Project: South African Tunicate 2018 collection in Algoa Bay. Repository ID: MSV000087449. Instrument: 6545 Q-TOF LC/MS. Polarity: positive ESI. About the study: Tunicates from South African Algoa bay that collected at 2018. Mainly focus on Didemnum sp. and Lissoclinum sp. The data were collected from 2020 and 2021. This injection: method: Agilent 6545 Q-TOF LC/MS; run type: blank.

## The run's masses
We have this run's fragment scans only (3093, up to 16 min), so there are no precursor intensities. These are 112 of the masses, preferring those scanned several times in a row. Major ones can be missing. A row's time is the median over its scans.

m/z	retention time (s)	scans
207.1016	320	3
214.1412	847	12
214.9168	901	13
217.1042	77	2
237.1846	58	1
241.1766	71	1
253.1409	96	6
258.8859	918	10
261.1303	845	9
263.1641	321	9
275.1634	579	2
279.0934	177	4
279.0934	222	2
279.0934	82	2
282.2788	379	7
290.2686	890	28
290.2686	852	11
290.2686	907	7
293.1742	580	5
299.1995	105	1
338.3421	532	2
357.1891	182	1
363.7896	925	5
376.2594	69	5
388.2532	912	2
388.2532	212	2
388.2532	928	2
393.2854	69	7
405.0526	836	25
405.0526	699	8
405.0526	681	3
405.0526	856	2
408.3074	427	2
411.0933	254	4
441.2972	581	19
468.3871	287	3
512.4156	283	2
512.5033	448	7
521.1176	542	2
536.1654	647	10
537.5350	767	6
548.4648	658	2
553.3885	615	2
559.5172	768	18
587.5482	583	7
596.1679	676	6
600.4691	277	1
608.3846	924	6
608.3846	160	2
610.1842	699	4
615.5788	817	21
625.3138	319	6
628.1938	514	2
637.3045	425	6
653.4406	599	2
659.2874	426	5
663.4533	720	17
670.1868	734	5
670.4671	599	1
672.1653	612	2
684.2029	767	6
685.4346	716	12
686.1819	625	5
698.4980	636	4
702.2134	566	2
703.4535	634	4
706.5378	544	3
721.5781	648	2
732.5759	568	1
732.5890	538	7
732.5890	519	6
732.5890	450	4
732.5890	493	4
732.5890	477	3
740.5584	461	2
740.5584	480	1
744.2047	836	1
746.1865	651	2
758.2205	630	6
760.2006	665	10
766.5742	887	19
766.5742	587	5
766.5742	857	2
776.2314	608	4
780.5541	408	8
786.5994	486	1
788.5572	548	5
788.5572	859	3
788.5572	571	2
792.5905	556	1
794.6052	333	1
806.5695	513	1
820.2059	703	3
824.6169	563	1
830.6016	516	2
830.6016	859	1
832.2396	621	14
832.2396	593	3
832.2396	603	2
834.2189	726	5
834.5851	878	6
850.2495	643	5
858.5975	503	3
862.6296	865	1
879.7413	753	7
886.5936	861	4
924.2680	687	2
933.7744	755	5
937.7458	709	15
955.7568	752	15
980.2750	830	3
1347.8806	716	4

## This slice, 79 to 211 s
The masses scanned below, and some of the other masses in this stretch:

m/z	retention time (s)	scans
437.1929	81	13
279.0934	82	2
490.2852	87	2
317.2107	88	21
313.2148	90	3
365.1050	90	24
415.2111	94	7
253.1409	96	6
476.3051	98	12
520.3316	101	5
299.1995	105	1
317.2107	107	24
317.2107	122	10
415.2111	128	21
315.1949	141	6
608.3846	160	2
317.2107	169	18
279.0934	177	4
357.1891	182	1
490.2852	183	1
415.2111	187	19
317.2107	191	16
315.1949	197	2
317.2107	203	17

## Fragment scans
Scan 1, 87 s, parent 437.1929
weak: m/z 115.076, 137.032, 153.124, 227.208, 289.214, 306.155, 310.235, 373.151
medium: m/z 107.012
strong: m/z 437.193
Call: Ion formula probably C24H30NaO6+. A better scan would help confirm this.

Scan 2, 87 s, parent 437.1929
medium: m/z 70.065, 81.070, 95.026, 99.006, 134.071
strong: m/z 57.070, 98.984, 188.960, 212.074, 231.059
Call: Small ions: 81.070 C6H9+, 70.065 C4H8N+, 57.070 C4H9+. Commonly read as 70.065 (proline immonium), though other structures fit. No formula scored well. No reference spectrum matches.

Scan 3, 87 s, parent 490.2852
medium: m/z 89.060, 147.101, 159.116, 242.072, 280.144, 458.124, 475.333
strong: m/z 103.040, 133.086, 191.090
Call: Small ions: 133.086 C6H13O3+, 103.040 C4H7O3+, 89.060 C4H9O2+. Commonly read as 133.086 (polyethylene glycol unit), 89.060 (polyethylene glycol unit), though other structures fit. No formula scored well. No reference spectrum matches.

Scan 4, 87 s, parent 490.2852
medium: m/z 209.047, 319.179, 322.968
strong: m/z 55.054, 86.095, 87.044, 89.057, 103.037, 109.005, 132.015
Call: Small ions: 87.044 C4H7O2+, 55.054 C4H7+. No formula scored well. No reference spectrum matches.

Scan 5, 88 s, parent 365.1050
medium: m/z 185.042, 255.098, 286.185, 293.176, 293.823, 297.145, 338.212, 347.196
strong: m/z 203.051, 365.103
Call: Neutral losses: C6H10O5 to 203.051, C6H12O6 to 185.042. No formula scored well. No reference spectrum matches.

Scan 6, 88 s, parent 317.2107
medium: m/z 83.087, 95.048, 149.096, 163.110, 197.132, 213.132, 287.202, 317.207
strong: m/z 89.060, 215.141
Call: The ion is C20H29O3+.

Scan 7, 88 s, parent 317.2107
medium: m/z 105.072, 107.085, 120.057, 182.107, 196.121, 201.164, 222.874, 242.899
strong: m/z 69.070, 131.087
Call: Likely formula C20H28O3 ([M+H]+, ion C20H29O3+).

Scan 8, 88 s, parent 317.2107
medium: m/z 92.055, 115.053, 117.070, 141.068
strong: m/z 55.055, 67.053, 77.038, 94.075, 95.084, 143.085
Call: Likely formula C20H28O3 ([M+H]+, ion C20H29O3+).

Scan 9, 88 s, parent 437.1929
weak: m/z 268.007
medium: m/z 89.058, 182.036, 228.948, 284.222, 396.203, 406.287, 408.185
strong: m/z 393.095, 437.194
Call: Ion formula probably C24H30NaO6+. A better scan would help confirm this.

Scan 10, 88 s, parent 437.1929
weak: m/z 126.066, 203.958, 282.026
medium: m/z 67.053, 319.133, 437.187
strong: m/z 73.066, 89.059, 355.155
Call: Ion formula probably C24H30NaO6+. A better scan would help confirm this.
Assigned peaks: 355.155 C21H23O5+ (loss of C3H7NaO); 319.133 C21H19O3+; 73.066 C4H9O+

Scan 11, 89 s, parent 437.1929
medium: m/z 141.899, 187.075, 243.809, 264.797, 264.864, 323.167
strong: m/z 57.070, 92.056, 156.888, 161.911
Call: Ion formula probably C24H30NaO6+. A better scan would help confirm this. Much of the strong signal is not assigned to this ion.

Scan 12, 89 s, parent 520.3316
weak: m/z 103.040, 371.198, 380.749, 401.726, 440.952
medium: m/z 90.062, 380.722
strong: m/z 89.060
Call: [M+NH4]+ of C22H46O12, probably undecaethylene glycol, OCCOCCOCCOCCOCCOCCOCCOCCOCCOCCOCCO.
Chance of each structure for C22H46O12 [M+NH4]+: undecaethylene glycol, OCCOCCOCCOCCOCCOCCOCCOCCOCCOCCOCCO 83%; not listed 17%
Assigned peaks: 89.060 C4H9O2+ (*CCOCCO)

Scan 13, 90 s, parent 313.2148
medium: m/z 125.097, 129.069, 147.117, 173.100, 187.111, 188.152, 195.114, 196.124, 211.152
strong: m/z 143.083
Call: Ion formula probably C21H29O2+. A better scan would help confirm this. Much of the strong signal is not assigned to this ion.

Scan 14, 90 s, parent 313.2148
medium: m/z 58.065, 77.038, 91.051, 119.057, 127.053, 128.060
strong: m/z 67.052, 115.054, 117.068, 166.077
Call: Ion formula probably C21H29O2+. A better scan would help confirm this. Much of the strong signal is not assigned to this ion.

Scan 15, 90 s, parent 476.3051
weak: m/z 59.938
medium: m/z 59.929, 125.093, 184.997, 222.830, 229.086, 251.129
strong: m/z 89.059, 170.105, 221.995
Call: The ion is C20H46NO11+. A better scan would help confirm this.

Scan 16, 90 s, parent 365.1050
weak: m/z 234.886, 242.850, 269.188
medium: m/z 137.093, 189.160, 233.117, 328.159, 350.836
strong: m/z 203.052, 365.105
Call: Ion formula probably C12H22NaO11+.

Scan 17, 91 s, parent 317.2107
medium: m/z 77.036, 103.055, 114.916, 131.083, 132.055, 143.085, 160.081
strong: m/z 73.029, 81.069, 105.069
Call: The ion is C20H29O3+.
Chance of each structure for C20H32O5 [M+H-2H2O]+: PGI2, CCCCCC(O)C=CC1C(O)CC2OC(=CCCCC(=O)O)CC21 12%; Prostaglandin H2, CCCCCC(O)C=CC1C2CC(OO2)C1CC=CCCCC(=O)O 6%; PGD2 (LMFA03010004), CCCCCC(O)C=CC1C(=O)CC(O)C1CC=CCCCC(=O)O 4%; not listed 78%
Assigned peaks: 143.085 C11H11+; 105.069 C8H9+; 103.055 C8H7+; 81.069 C6H9+; 73.029 C3H5O2+

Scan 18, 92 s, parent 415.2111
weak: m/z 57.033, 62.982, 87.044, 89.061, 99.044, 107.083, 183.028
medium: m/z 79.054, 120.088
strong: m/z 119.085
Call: The ion is C24H31O6+.
Assigned peaks: 183.028 C8H7O5+; 119.085 C9H11+; 99.044 C5H7O2+; 87.044 C4H7O2+; 79.054 C6H7+; 57.033 C3H5O+

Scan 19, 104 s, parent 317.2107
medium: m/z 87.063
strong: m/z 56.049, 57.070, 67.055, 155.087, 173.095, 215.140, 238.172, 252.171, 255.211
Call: The ion is C20H29O3+.
Assigned peaks: 255.211 C19H27+ (loss of CH2O3); 252.171 C15H24O3+•; 238.172 C18H22+•; 173.095 C12H13O+; 67.055 C5H7+; 57.070 C4H9+

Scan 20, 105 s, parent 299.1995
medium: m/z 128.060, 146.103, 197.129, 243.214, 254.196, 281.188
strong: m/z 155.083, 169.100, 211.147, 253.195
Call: Ion formula probably C20H27O2+. A better scan would help confirm this. Much of the strong signal is not assigned to this ion.

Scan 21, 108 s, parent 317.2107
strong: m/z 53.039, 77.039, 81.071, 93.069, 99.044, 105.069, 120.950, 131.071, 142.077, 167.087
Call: The ion is C20H29O3+.
Assigned peaks: 142.077 C11H10+•; 131.071 C6H11O3+; 105.069 C8H9+; 99.044 C5H7O2+; 93.069 C7H9+; 81.071 C6H9+; 77.039 C6H5+; 53.039 C4H5+

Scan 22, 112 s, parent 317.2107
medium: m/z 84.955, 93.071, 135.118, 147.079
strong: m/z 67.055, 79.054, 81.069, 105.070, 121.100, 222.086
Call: The ion is C20H29O3+.
Assigned peaks: 135.118 C10H15+; 121.100 C9H13+; 105.070 C8H9+; 93.071 C7H9+; 81.069 C6H9+; 79.054 C6H7+; 67.055 C5H7+

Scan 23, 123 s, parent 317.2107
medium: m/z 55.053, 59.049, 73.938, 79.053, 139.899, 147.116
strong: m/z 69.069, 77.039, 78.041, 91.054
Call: The ion is C20H29O3+.
Chance of each structure: PGI2, CCCCCC(O)C=CC1C(O)CC2OC(=CCCCC(=O)O)CC21 as [M+H-2H2O]+ 7%; Prostaglandin H2, CCCCCC(O)C=CC1C2CC(OO2)C1CC=CCCCC(=O)O as [M+H-2H2O]+ 5%; PGD2 (LMFA03010004), CCCCCC(O)C=CC1C(=O)CC(O)C1CC=CCCCC(=O)O as [M+H-2H2O]+ 4%; 15-deoxy-PGJ2, CCCCCC=CC=C1C(=O)C=CC1CC=CCCCC(=O)O as [M+H]+ 4%; not listed 80%
Assigned peaks: 147.116 C11H15+; 91.054 C7H7+; 79.053 C6H7+; 77.039 C6H5+; 69.069 C5H9+; 59.049 C3H7O+; 55.053 C4H7+

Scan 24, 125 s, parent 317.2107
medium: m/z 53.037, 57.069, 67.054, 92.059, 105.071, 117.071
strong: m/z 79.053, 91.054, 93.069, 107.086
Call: The ion is C20H29O3+.
Chance of each structure for C20H32O5 [M+H-2H2O]+: PGI2, CCCCCC(O)C=CC1C(O)CC2OC(=CCCCC(=O)O)CC21 11%; Prostaglandin H2, CCCCCC(O)C=CC1C2CC(OO2)C1CC=CCCCC(=O)O 5%; not listed 84%
Assigned peaks: 107.086 C8H11+; 91.054 C7H7+; 79.053 C6H7+; 67.054 C5H7+; 57.069 C4H9+

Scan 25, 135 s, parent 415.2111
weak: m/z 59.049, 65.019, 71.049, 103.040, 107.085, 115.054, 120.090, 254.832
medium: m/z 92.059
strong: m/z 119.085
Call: The ion is C24H31O6+.
Assigned peaks: 119.085 C9H11+; 115.054 C9H7+; 107.085 C8H11+; 71.049 C4H7O+; 59.049 C3H7O+

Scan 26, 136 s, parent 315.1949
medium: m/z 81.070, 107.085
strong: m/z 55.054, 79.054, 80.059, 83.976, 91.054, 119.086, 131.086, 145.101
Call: The ion is C20H27O3+.
Assigned peaks: 145.101 C11H13+; 131.086 C10H11+; 119.086 C9H11+; 107.085 C8H11+; 91.054 C7H7+; 81.070 C6H9+; 79.054 C6H7+; 55.054 C4H7+

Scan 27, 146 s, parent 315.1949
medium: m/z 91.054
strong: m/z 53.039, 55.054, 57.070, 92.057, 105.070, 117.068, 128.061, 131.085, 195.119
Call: The ion is C20H27O3+.
Assigned peaks: 131.085 C10H11+; 128.061 C10H8+•; 105.070 C8H9+; 91.054 C7H7+; 57.070 C4H9+; 55.054 C4H7+; 53.039 C4H5+

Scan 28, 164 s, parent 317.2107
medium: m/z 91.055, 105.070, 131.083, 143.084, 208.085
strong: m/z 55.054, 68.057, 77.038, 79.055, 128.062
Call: The ion is C20H29O3+.
Assigned peaks: 143.084 C11H11+; 128.062 C10H8+•; 105.070 C8H9+; 91.055 C7H7+; 79.055 C6H7+; 77.038 C6H5+; 55.054 C4H7+

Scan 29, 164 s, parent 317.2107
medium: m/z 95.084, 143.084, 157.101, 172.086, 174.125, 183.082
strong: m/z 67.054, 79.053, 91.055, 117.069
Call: The ion is C20H29O3+.
Chance of each structure: PGI2, CCCCCC(O)C=CC1C(O)CC2OC(=CCCCC(=O)O)CC21 as [M+H-2H2O]+ 15%; PGD2 (LMFA03010004), CCCCCC(O)C=CC1C(=O)CC(O)C1CC=CCCCC(=O)O as [M+H-2H2O]+ 7%; 15-deoxy-PGJ2, CCCCCC=CC=C1C(=O)C=CC1CC=CCCCC(=O)O as [M+H]+ 4%; not listed 74%
Assigned peaks: 157.101 C12H13+; 117.069 C9H9+; 91.055 C7H7+; 79.053 C6H7+; 67.054 C5H7+

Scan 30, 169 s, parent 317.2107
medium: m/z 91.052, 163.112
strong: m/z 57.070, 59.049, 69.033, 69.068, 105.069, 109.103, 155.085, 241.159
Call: The ion is C20H29O3+.
Assigned peaks: 241.159 C17H21O+ (loss of C3H8O2); 163.112 C11H15O+; 155.085 C12H11+; 105.069 C8H9+; 69.033 C4H5O+; 59.049 C3H7O+; 57.070 C4H9+

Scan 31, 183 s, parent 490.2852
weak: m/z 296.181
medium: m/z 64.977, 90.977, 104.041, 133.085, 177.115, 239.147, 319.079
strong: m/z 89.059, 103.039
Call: Ion formula probably C20H44NO12+.

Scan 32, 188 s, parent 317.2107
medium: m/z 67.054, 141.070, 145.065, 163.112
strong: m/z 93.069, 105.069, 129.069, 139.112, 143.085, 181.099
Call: The ion is C20H29O3+.
Assigned peaks: 163.112 C11H15O+; 145.065 C10H9O+; 143.085 C11H11+; 141.070 C11H9+; 139.112 C9H15O+; 129.069 C10H9+; 105.069 C8H9+; 93.069 C7H9+; 67.054 C5H7+

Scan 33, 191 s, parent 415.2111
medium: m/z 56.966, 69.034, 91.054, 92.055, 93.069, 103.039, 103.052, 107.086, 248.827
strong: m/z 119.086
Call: The ion is C24H31O6+.
Assigned peaks: 119.086 C9H11+; 107.086 C8H11+; 103.039 C4H7O3+; 93.069 C7H9+; 91.054 C7H7+; 69.034 C4H5O+

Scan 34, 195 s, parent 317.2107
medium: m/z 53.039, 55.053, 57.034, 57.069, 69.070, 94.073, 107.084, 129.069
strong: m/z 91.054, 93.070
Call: The ion is C20H29O3+.
Assigned peaks: 129.069 C10H9+; 93.070 C7H9+; 91.054 C7H7+; 69.070 C5H9+; 57.069 C4H9+; 57.034 C3H5O+; 55.053 C4H7+; 53.039 C4H5+

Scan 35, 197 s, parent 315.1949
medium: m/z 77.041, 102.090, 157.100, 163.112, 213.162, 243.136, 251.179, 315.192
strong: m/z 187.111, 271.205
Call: The ion is C20H27O3+.
Chance of each structure for C20H26O3 [M+H]+: CC(C)c1ccc2c(c1)C(=O)CC1C(C)(C(=O)O)CCCC21C 10%; not listed 90%
Assigned peaks: 315.192 C20H27O3+ precursor; 271.205 C19H27O+ (loss of CO2); 251.179 C19H23+ (loss of CH2O2 + H2O); 187.111 C13H15O+; 163.112 C11H15O+; 157.100 C12H13+

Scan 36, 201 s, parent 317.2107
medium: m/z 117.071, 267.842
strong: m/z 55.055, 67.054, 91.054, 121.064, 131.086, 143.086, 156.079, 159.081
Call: The ion is C20H29O3+.
Chance of each structure: PGI2, CCCCCC(O)C=CC1C(O)CC2OC(=CCCCC(=O)O)CC21 as [M+H-2H2O]+ 11%; Prostaglandin E2, CCCCCC(O)C=CC1C(O)CC(=O)C1CC=CCCCC(=O)O as [M+H-2H2O]+ 4%; PGD2 (LMFA03010004), CCCCCC(O)C=CC1C(=O)CC(O)C1CC=CCCCC(=O)O as [M+H-2H2O]+ 3%; CCCCCC=CCC1C(=O)C=CC1=CC=CCCCC(=O)O as [M+H]+ 3%; not listed 79%
Assigned peaks: 159.081 C11H11O+; 143.086 C11H11+; 131.086 C10H11+; 121.064 C8H9O+; 91.054 C7H7+; 67.054 C5H7+; 55.055 C4H7+

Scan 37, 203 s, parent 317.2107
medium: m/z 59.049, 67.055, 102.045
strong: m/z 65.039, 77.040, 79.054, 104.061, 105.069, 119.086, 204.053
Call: The ion is C20H29O3+.
Chance of each structure for C20H32O5 [M+H-2H2O]+: PGI2, CCCCCC(O)C=CC1C(O)CC2OC(=CCCCC(=O)O)CC21 6%; Prostaglandin H2, CCCCCC(O)C=CC1C2CC(OO2)C1CC=CCCCC(=O)O 4%; not listed 90%
Assigned peaks: 119.086 C9H11+; 105.069 C8H9+; 102.045 C8H6+•; 79.054 C6H7+; 67.055 C5H7+; 65.039 C5H5+; 59.049 C3H7O+

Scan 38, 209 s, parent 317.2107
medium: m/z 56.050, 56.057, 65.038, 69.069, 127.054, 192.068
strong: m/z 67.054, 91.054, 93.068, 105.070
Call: The ion is C20H29O3+.
Chance of each structure for C20H32O5 [M+H-2H2O]+: PGI2, CCCCCC(O)C=CC1C(O)CC2OC(=CCCCC(=O)O)CC21 17%; Prostaglandin H2, CCCCCC(O)C=CC1C2CC(OO2)C1CC=CCCCC(=O)O 7%; Prostaglandin E2, CCCCCC(O)C=CC1C(O)CC(=O)C1CC=CCCCC(=O)O 4%; not listed 72%
Assigned peaks: 127.054 C10H7+; 105.070 C8H9+; 91.054 C7H7+; 69.069 C5H9+; 67.054 C5H7+; 65.038 C5H5+

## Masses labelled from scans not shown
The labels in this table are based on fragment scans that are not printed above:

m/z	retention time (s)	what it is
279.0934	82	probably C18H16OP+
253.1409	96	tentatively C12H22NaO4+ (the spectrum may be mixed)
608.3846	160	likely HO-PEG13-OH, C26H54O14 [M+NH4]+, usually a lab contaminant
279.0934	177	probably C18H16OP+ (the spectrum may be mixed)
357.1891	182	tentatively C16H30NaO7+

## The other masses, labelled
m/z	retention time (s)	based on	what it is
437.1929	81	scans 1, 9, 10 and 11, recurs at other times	tentatively C24H30NaO6+ (perhaps background, or a peak's tail)
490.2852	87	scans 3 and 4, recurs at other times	unknown (perhaps background, or a peak's tail)
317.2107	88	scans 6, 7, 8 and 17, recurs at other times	probably C20H28O3 [M+H]+ (perhaps background, or a peak's tail)
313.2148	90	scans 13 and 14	tentatively C21H29O2+ (the spectrum may be mixed)
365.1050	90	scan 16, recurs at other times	tentatively C12H22NaO11+ (perhaps background, or a peak's tail)
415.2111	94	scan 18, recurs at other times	C24H31O6+ (perhaps background, or a peak's tail)
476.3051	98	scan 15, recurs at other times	probably C20H46NO11+ (perhaps background, or a peak's tail)
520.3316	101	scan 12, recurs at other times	likely undecaethylene glycol, C22H46O12 [M+NH4]+, usually a lab contaminant (perhaps background, or a peak's tail)
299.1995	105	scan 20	tentatively C20H27O2+ (the spectrum may be mixed)
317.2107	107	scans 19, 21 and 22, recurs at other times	C20H29O3+ (perhaps background, or a peak's tail)
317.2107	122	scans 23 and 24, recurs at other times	C20H29O3+ (perhaps background, or a peak's tail)
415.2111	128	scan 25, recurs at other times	C24H31O6+ (perhaps background, or a peak's tail)
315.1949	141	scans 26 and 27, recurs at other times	C20H27O3+ (perhaps background, or a peak's tail)
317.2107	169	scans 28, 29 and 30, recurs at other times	C20H29O3+ (perhaps background, or a peak's tail)
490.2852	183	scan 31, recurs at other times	tentatively C20H44NO12+ (perhaps background, or a peak's tail)
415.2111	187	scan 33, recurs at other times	C24H31O6+ (perhaps background, or a peak's tail)
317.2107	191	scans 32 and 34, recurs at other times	C20H29O3+ (perhaps background, or a peak's tail)
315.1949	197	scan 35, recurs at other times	C20H27O3+ (perhaps background, or a peak's tail)
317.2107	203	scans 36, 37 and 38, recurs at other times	C20H29O3+ (perhaps background, or a peak's tail)